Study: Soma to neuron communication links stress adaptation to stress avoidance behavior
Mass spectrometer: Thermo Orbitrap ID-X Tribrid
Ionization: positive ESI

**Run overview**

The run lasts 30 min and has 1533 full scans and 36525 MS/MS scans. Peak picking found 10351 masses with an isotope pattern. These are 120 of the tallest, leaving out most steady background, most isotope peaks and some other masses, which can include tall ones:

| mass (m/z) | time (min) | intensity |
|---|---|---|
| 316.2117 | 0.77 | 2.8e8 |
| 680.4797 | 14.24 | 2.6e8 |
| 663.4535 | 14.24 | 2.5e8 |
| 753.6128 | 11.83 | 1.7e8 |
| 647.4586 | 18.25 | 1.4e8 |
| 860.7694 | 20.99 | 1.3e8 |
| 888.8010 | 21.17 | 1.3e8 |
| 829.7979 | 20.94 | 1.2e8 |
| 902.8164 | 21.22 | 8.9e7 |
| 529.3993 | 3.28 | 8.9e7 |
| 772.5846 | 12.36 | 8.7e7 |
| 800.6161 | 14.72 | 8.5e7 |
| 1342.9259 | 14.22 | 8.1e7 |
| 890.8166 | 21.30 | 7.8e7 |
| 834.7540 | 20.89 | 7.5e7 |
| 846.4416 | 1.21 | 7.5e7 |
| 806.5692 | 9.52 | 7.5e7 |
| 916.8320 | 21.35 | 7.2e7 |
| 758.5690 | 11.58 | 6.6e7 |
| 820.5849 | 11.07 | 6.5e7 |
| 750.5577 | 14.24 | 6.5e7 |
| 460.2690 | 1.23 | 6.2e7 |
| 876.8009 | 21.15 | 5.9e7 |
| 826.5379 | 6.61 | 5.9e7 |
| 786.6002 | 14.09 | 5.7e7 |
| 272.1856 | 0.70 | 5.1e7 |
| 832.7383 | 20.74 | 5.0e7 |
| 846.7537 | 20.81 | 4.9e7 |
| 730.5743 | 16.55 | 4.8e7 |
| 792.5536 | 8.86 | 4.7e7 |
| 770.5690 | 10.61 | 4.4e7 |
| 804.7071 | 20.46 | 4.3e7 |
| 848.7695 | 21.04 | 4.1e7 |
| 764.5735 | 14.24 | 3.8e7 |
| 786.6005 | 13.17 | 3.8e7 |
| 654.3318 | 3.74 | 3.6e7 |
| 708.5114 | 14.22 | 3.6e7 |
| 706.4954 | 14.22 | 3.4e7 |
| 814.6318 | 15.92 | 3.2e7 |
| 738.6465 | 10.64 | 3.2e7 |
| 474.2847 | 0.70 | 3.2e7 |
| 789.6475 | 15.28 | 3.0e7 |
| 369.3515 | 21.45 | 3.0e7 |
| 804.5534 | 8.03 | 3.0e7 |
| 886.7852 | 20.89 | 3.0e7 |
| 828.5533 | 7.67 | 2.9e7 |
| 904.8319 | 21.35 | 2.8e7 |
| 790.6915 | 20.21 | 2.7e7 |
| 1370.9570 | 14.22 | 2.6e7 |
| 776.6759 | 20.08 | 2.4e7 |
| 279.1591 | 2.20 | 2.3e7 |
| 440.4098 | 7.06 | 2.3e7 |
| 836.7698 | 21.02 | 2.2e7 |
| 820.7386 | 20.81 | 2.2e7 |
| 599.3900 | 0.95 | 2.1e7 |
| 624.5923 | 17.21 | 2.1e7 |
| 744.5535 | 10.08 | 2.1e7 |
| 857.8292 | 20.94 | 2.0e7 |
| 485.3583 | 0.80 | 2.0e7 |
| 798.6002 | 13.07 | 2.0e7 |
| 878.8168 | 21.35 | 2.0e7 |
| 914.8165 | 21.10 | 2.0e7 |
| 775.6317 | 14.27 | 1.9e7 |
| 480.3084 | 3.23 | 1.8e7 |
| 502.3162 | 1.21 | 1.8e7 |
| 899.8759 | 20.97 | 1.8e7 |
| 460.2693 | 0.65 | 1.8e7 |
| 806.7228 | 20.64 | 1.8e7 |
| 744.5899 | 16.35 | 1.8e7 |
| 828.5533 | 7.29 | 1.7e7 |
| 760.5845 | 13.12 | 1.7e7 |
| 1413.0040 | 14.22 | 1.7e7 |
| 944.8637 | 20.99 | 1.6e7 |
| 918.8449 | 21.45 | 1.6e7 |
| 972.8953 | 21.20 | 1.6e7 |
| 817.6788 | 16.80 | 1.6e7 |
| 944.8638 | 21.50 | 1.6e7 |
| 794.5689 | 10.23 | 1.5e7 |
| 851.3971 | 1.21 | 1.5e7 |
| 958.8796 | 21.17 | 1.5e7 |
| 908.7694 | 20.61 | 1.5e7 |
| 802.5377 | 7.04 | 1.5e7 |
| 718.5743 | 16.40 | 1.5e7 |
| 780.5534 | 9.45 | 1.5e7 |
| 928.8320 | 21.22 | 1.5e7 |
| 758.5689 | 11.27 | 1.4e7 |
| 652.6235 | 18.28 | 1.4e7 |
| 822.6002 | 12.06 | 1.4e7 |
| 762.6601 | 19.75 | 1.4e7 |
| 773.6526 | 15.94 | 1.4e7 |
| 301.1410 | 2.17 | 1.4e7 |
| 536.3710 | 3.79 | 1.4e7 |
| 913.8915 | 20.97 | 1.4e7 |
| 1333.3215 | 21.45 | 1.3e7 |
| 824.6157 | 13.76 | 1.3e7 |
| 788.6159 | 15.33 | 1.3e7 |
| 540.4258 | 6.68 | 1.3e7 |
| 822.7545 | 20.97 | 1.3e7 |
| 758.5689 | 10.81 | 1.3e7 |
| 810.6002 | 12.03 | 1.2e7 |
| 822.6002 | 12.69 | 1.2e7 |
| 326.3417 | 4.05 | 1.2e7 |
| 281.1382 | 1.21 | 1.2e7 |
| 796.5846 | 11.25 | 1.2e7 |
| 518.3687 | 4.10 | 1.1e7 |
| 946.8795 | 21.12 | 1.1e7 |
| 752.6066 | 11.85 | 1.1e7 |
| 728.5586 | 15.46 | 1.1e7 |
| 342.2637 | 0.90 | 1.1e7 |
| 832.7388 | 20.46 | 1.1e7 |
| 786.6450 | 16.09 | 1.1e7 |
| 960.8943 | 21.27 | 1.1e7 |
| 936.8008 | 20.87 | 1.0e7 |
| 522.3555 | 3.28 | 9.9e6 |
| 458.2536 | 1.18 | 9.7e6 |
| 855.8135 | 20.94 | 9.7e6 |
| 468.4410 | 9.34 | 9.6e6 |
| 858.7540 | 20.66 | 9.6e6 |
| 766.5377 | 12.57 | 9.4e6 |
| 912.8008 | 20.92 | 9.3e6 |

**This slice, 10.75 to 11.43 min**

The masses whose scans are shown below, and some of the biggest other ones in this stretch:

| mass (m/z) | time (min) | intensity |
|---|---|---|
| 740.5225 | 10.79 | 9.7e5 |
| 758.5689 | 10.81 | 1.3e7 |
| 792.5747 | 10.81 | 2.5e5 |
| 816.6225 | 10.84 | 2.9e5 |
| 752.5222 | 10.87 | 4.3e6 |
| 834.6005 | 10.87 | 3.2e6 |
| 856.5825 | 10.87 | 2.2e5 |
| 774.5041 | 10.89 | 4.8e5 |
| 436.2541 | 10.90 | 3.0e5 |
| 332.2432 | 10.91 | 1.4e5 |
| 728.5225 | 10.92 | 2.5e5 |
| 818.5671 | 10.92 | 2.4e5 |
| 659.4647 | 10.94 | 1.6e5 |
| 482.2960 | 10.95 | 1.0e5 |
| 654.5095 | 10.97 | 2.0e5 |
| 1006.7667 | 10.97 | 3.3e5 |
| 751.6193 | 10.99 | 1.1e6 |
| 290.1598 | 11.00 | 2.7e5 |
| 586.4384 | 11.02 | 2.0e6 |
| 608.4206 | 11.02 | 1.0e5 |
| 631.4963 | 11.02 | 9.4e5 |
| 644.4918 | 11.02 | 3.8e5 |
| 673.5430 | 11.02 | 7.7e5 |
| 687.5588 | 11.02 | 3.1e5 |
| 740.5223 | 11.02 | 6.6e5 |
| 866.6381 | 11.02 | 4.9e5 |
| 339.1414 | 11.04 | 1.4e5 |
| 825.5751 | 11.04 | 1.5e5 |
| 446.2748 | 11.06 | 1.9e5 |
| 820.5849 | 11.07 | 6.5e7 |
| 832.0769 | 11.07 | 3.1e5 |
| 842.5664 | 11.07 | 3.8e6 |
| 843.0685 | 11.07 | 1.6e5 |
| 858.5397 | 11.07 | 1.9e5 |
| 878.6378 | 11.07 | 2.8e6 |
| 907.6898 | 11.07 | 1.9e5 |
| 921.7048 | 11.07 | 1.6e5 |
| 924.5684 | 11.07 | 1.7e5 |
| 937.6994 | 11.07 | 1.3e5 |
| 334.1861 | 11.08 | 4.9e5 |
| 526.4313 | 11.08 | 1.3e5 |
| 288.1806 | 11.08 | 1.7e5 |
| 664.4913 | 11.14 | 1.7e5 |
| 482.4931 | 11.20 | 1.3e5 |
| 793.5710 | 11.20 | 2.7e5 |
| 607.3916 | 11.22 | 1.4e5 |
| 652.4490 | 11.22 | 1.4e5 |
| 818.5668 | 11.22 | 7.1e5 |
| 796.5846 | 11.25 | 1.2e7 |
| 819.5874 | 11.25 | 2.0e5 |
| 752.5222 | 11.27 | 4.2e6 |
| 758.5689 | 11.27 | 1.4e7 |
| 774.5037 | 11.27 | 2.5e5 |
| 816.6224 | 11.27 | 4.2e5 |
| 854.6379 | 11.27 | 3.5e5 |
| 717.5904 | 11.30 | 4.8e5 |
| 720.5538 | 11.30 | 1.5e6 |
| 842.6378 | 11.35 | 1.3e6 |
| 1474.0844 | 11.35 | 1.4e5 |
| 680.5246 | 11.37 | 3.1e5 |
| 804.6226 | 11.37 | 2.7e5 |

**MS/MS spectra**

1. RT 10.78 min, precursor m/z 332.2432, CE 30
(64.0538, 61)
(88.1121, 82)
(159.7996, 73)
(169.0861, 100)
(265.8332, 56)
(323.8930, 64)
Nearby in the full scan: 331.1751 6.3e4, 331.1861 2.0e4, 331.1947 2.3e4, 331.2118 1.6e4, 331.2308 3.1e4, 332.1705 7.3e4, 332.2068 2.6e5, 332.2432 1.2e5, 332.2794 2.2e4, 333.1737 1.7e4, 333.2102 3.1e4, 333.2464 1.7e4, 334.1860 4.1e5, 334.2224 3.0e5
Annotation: Ion formula probably C17H34NO5+. This scan alone may not settle the call. Some main peaks are unassigned, so the spectrum may be mixed. The spectrum may be mixed.

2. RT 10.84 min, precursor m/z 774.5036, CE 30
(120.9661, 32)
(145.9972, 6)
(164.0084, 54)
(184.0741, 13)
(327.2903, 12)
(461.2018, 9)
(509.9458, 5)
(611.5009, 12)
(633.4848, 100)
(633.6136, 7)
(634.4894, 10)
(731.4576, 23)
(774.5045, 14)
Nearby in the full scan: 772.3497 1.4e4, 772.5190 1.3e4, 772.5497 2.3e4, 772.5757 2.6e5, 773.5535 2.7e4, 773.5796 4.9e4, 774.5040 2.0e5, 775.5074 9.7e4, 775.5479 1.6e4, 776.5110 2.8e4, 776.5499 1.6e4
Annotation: The ion is C42H74NNaO8P+. Estimated probability 0.95. Class: Glycerophospholipids.
Peak assignments:
m/z 774.5045 C42H74NNaO8P+ precursor
m/z 164.0084 C2H8NNaO4P+
m/z 145.9972 C2H6NNaO3P+

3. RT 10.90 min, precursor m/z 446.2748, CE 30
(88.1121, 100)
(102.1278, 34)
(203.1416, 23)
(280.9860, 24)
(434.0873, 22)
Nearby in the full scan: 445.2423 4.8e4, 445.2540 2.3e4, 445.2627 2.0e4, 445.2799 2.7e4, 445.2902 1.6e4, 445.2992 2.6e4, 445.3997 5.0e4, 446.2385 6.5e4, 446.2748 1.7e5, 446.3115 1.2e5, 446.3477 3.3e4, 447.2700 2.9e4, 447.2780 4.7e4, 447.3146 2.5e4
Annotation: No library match. No formula scored well. Small ions: 102.1278 C6H16N+, 88.1121 C5H14N+. The spectrum may be mixed.

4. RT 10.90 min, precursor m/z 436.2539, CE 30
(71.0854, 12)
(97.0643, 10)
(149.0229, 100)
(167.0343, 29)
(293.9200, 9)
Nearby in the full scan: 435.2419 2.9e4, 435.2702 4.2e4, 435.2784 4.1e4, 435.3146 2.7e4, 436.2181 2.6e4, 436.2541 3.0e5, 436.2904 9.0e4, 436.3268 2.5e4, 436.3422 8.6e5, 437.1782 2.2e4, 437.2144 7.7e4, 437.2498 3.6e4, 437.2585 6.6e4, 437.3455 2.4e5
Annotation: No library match. No formula scored well. Small ions: 97.0643 C6H9O+, 71.0854 C5H11+. The spectrum may be mixed.

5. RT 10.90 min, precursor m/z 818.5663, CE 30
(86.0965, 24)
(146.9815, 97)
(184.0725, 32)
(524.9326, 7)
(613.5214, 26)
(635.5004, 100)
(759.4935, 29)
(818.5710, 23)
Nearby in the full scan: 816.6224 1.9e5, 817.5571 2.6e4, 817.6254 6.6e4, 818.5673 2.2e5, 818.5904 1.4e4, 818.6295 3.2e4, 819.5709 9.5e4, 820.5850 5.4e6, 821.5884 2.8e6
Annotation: Ion formula probably C45H82NNaO8P+. Estimated probability 0.61. Class: Glycerophospholipids.
Peak assignments:
m/z 818.5710 C45H82NNaO8P+ precursor
m/z 759.4935 C42H73NaO8P+
m/z 613.5214 C43H67NO+•
m/z 146.9815 C2H5NaO4P+
m/z 86.0965 C5H12N+

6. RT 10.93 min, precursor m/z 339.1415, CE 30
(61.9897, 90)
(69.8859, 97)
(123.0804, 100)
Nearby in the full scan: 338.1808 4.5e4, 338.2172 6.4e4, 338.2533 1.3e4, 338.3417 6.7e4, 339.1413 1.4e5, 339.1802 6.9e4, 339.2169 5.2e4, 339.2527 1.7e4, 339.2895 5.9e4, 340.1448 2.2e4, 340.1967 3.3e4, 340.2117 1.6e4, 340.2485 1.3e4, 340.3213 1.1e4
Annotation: Ion formula probably C15H24NaO7+. This ion alone may not settle the call. The spectrum may be mixed.

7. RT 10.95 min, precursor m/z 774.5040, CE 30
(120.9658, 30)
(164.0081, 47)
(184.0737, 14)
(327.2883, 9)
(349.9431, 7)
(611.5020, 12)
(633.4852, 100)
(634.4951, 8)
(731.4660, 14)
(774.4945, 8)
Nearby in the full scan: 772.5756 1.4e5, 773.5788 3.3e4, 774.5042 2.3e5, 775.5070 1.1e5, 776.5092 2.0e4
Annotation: The ion is C42H74NNaO8P+. Estimated probability 0.95. Class: Glycerophospholipids.
Peak assignments:
m/z 774.4945 C42H74NNaO8P+ precursor
m/z 634.4951 C38H69NO4P+
m/z 611.5020 C40H67O4+
m/z 327.2883 C20H39O3+
m/z 164.0081 C2H8NNaO4P+

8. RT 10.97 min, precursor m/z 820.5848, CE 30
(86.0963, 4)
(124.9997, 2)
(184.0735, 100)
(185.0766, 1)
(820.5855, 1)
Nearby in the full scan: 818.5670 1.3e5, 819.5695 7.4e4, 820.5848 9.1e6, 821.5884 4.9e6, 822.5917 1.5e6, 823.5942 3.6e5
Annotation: C47H83NO8P+; most likely C47H82NO8P as [M+H]+. No structure assigned. Estimated probability 0.96. Class: Glycerophospholipids.
Peak assignments:
m/z 820.5855 C47H83NO8P+ precursor
m/z 184.0735 C5H15NO4P+

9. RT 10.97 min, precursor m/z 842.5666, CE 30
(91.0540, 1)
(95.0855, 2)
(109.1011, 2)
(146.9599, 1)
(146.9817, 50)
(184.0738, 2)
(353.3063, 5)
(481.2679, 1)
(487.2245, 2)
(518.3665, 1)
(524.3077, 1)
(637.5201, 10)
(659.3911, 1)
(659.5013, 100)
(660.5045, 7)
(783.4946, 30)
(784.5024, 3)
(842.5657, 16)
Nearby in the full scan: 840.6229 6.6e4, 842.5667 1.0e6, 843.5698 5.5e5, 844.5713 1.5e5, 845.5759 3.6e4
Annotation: Elutes with scan 8, and together they fit one molecule, C47H82NO8P, as [M+H]+ there and [M+Na]+ here. That would make the ion C47H82NNaO8P+.
Peak assignments:
m/z 842.5657 C47H82NNaO8P+ precursor
m/z 783.4946 C44H73NaO8P+
m/z 146.9817 C2H5NaO4P+

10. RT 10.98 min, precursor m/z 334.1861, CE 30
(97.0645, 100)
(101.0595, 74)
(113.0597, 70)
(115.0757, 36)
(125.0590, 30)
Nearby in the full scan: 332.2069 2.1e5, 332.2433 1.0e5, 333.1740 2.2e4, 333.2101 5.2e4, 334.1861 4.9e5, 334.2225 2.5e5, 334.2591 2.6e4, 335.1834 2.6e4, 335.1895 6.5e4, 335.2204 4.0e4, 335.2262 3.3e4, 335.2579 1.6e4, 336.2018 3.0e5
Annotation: The ion is C15H28NO7+. Estimated probability 0.94.
Peak assignments:
m/z 125.0590 C7H9O2+
m/z 115.0757 C6H11O2+
m/z 113.0597 C6H9O2+
m/z 101.0595 C5H9O2+
m/z 97.0645 C6H9O+

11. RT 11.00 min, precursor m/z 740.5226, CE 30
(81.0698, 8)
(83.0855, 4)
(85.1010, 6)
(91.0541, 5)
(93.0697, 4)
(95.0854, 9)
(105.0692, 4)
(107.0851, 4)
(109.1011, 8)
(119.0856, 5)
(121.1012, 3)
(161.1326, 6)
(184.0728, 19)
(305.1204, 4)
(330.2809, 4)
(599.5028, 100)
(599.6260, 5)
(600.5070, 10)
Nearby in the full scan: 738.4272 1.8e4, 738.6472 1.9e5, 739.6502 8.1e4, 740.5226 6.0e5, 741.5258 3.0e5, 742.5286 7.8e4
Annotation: The ion is C41H75NO8P+. Estimated probability 1.00. Class: Glycerophospholipids.
Peak assignments:
m/z 599.5028 C39H67O4+
m/z 184.0728 C5H15NO4P+
m/z 161.1326 C12H17+
m/z 119.0856 C9H11+
m/z 109.1011 C8H13+
m/z 105.0692 C8H9+
m/z 95.0854 C7H11+
m/z 91.0541 C7H7+
m/z 85.1010 C6H13+
m/z 81.0698 C6H9+

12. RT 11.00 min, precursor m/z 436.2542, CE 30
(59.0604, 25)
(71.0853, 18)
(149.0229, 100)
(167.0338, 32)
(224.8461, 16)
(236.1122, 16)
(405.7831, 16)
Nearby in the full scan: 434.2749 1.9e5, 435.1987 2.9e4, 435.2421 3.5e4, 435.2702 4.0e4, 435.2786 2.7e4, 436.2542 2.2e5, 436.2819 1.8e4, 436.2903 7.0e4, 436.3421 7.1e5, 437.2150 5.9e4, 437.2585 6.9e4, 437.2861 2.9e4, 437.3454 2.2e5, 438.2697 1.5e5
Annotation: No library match. No formula scored well. Small ions: 71.0853 C5H11+, 59.0604 C2H7N2+. The spectrum may be mixed.

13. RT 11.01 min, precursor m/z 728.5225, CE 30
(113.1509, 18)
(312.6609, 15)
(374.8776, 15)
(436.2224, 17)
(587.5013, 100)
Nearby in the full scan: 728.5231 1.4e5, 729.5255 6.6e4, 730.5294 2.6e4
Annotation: Lipid: PE 35:3 (C40H74NO8P, [M+H]+).
Peak assignments:
m/z 587.5013 C38H67O4+

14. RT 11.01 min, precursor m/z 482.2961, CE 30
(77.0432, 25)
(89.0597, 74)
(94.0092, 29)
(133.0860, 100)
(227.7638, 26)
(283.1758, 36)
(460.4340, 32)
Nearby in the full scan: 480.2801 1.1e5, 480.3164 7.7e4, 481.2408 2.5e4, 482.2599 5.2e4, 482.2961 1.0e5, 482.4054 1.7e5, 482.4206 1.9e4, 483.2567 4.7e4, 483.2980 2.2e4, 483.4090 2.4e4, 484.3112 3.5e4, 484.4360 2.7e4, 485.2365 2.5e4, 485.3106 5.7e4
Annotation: The ion is C22H44NO10+. Estimated probability 0.98.
Peak assignments:
m/z 133.0860 C6H13O3+
m/z 89.0597 C4H9O2+

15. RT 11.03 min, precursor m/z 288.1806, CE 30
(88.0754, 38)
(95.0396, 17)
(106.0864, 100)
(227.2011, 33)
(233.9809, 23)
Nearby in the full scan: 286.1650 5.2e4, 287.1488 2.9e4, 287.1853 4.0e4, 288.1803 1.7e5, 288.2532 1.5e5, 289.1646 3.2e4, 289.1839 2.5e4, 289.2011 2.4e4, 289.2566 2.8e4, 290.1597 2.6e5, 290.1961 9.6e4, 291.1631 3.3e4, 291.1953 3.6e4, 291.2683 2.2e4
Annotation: The ion is C14H26NO5+. Estimated probability 0.91.
Peak assignments:
m/z 106.0864 C4H12NO2+
m/z 88.0754 C4H10NO+

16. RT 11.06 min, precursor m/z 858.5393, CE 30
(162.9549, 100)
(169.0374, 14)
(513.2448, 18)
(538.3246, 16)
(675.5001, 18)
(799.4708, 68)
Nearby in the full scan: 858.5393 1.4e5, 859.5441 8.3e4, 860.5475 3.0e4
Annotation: Appears at about the same time as scan 8, and the two masses fit one molecule, C47H82NO8P, as [M+H]+ there and [M+K]+ here. The ion is then C47H82KNO8P+.
Peak assignments:
m/z 538.3246 C24H54KNO7P+
m/z 169.0374 C7H7NO4+•
m/z 162.9549 C2H5KO4P+

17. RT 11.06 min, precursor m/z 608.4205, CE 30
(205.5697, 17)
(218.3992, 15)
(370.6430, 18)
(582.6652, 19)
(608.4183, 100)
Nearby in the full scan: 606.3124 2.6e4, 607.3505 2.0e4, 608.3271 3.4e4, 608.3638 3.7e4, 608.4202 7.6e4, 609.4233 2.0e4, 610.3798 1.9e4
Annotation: Ion formula probably C36H60NNaO3P+. This ion alone may not settle the call.

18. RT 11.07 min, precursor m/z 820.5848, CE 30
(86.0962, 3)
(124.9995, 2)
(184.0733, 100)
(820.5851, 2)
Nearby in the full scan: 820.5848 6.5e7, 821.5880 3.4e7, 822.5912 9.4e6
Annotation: C47H83NO8P+; most likely C47H82NO8P as [M+H]+. No structure assigned. Estimated probability 0.96. Class: Glycerophospholipids.
Peak assignments:
m/z 820.5851 C47H83NO8P+ precursor
m/z 184.0733 C5H15NO4P+

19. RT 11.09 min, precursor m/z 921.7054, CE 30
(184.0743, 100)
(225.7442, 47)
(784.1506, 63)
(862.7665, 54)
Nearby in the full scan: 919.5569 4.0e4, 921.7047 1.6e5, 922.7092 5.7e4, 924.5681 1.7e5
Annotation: Ion formula probably C53H98N2O8P+. Some main peaks are unassigned, so the spectrum may be mixed.

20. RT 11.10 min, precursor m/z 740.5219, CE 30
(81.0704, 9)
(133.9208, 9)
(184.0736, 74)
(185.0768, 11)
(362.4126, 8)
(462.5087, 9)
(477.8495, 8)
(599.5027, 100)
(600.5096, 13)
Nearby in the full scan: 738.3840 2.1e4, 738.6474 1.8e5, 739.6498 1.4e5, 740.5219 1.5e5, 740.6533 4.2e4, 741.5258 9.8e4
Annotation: The ion is C41H75NO8P+. Estimated probability 1.00. Class: Glycerophospholipids.
Peak assignments:
m/z 600.5096 C35H71NO4P+
m/z 599.5027 C39H67O4+
m/z 184.0736 C5H15NO4P+
m/z 81.0704 C6H9+

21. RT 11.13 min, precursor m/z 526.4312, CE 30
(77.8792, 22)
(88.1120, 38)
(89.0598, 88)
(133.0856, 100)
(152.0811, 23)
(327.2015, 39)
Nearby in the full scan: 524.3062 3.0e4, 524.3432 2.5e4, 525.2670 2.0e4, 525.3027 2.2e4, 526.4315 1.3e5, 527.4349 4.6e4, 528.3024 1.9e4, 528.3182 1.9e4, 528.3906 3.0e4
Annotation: The ion is C27H60NO8+. Estimated probability 0.94. Class: Organooxygen compounds.
Peak assignments:
m/z 327.2015 C14H31O8+

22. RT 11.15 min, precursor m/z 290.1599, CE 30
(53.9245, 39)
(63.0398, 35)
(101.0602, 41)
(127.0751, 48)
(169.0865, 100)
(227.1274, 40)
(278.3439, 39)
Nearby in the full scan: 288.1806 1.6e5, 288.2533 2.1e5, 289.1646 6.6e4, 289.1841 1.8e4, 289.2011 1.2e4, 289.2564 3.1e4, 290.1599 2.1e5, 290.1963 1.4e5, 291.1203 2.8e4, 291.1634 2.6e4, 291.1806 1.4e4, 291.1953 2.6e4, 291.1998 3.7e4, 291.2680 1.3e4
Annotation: The ion is C13H24NO6+. Estimated probability 0.95.
Peak assignments:
m/z 227.1274 C12H19O4+
m/z 169.0865 C9H13O3+
m/z 127.0751 C7H11O2+
m/z 101.0602 C5H9O2+

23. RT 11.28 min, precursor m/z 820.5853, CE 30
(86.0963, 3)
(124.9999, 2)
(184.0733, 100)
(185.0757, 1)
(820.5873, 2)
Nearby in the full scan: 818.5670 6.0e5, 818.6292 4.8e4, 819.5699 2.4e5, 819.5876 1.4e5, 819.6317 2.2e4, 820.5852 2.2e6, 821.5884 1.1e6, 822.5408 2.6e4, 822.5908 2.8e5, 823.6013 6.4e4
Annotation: C47H83NO8P+; most likely C47H82NO8P as [M+H]+. No structure assigned. Estimated probability 0.96. Class: Glycerophospholipids.
Peak assignments:
m/z 820.5873 C47H83NO8P+ precursor
m/z 184.0733 C5H15NO4P+

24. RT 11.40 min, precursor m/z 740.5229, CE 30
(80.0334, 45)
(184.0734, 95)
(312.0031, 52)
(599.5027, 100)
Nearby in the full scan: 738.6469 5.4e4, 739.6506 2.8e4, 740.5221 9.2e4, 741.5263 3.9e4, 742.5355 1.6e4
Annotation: The ion is C41H75NO8P+. Estimated probability 0.90. Class: Glycerophospholipids.
Peak assignments:
m/z 599.5027 C39H67O4+
m/z 184.0734 C5H15NO4P+
m/z 80.0334 CH6NO3+

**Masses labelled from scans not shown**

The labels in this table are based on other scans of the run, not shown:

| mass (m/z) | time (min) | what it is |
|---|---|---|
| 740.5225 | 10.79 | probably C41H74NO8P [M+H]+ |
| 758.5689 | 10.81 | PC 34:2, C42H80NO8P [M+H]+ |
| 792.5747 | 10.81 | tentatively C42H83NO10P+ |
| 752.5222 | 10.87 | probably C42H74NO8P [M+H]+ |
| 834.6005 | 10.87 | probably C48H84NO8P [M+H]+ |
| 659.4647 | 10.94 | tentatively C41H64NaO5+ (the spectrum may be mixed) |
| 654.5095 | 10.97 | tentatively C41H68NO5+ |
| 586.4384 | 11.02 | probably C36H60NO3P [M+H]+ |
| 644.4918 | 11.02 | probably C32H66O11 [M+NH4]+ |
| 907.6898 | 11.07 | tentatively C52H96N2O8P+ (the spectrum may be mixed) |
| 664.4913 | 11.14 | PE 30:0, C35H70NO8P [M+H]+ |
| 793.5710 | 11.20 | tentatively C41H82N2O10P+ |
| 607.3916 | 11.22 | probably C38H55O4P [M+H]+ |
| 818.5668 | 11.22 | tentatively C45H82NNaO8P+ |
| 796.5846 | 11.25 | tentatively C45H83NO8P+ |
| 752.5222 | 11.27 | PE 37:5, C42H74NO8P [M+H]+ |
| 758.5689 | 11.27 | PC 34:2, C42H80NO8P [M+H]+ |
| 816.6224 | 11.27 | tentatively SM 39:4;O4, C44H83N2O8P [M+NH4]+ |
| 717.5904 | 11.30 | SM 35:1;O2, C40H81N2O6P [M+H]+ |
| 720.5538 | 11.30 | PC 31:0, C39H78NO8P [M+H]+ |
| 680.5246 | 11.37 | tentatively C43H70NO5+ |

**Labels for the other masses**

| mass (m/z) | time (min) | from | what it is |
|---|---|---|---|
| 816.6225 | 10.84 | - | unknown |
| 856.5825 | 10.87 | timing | probably [M+Na]+ of the molecule that gives 834.6005 (C48H84NO8P) |
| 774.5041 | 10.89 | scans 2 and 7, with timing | probably [M+Na]+ of the molecule that gives 752.5222 (C42H74NO8P) |
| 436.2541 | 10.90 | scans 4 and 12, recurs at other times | unknown (perhaps background, or a peak's tail) |
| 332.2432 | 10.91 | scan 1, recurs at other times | tentatively C17H34NO5+ (the spectrum may be mixed) (perhaps background, or a peak's tail) |
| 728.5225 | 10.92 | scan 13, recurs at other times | PE 35:3, C40H74NO8P [M+H]+ (perhaps background, or a peak's tail) |
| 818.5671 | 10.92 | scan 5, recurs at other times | tentatively C45H82NNaO8P+ (perhaps background, or a peak's tail) |
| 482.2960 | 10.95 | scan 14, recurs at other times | C22H44NO10+ (perhaps background, or a peak's tail) |
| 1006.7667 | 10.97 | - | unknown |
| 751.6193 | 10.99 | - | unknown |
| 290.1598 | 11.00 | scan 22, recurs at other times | C13H24NO6+ (perhaps background, or a peak's tail) |
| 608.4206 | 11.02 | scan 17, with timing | probably [M+Na]+ of the molecule that gives 586.4384 (C36H60NO3P) |
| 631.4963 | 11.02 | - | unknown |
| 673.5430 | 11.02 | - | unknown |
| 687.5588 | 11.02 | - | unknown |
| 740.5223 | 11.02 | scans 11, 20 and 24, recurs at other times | C41H75NO8P+ (perhaps background, or a peak's tail) |
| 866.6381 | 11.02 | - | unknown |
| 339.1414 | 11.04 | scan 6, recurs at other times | tentatively C15H24NaO7+ (the spectrum may be mixed) (perhaps background, or a peak's tail) |
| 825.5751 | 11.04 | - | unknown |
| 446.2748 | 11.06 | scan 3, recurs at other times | unknown (perhaps background, or a peak's tail) |
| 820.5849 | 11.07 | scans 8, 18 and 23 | probably C47H82NO8P [M+H]+ |
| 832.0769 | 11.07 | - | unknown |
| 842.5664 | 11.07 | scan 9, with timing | probably [M+Na]+ of the molecule that gives 820.5849 (C47H82NO8P) |
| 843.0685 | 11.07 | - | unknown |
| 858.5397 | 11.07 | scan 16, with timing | probably [M+K]+ of the molecule that gives 820.5849 (C47H82NO8P) |
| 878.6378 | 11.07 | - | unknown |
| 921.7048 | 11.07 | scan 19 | tentatively C53H98N2O8P+ (the spectrum may be mixed) |
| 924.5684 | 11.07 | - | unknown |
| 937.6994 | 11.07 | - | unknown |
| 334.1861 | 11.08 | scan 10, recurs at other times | C15H28NO7+ (perhaps background, or a peak's tail) |
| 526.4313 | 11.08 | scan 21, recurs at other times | C27H60NO8+ (perhaps background, or a peak's tail) |
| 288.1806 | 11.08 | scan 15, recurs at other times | C14H26NO5+ (perhaps background, or a peak's tail) |
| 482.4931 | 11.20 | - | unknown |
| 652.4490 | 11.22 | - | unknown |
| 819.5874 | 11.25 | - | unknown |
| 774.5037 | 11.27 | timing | probably [M+Na]+ of the molecule that gives 752.5222 (PE 37:5) |
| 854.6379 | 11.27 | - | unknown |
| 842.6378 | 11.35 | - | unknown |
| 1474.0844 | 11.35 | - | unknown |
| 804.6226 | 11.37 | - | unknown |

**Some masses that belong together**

- At 10.87 min, 2 masses probably come from one molecule, C42H74NO8P: 752.5222 [M+H]+ and 774.5041 [M+Na]+.
- At 10.87 min, 2 masses probably come from one molecule, C48H84NO8P: 834.6005 [M+H]+ and 856.5825 [M+Na]+.
- At 11.02 min, 2 masses probably come from one molecule, C36H60NO3P: 586.4384 [M+H]+ and 608.4206 [M+Na]+.
- At 11.07 min, 3 masses probably come from one molecule, C47H82NO8P: 820.5849 [M+H]+, 842.5664 [M+Na]+ and 858.5397 [M+K]+.
- At 11.27 min, 2 masses probably come from one molecule, PE 37:5 (C42H74NO8P): 752.5222 [M+H]+ and 774.5037 [M+Na]+.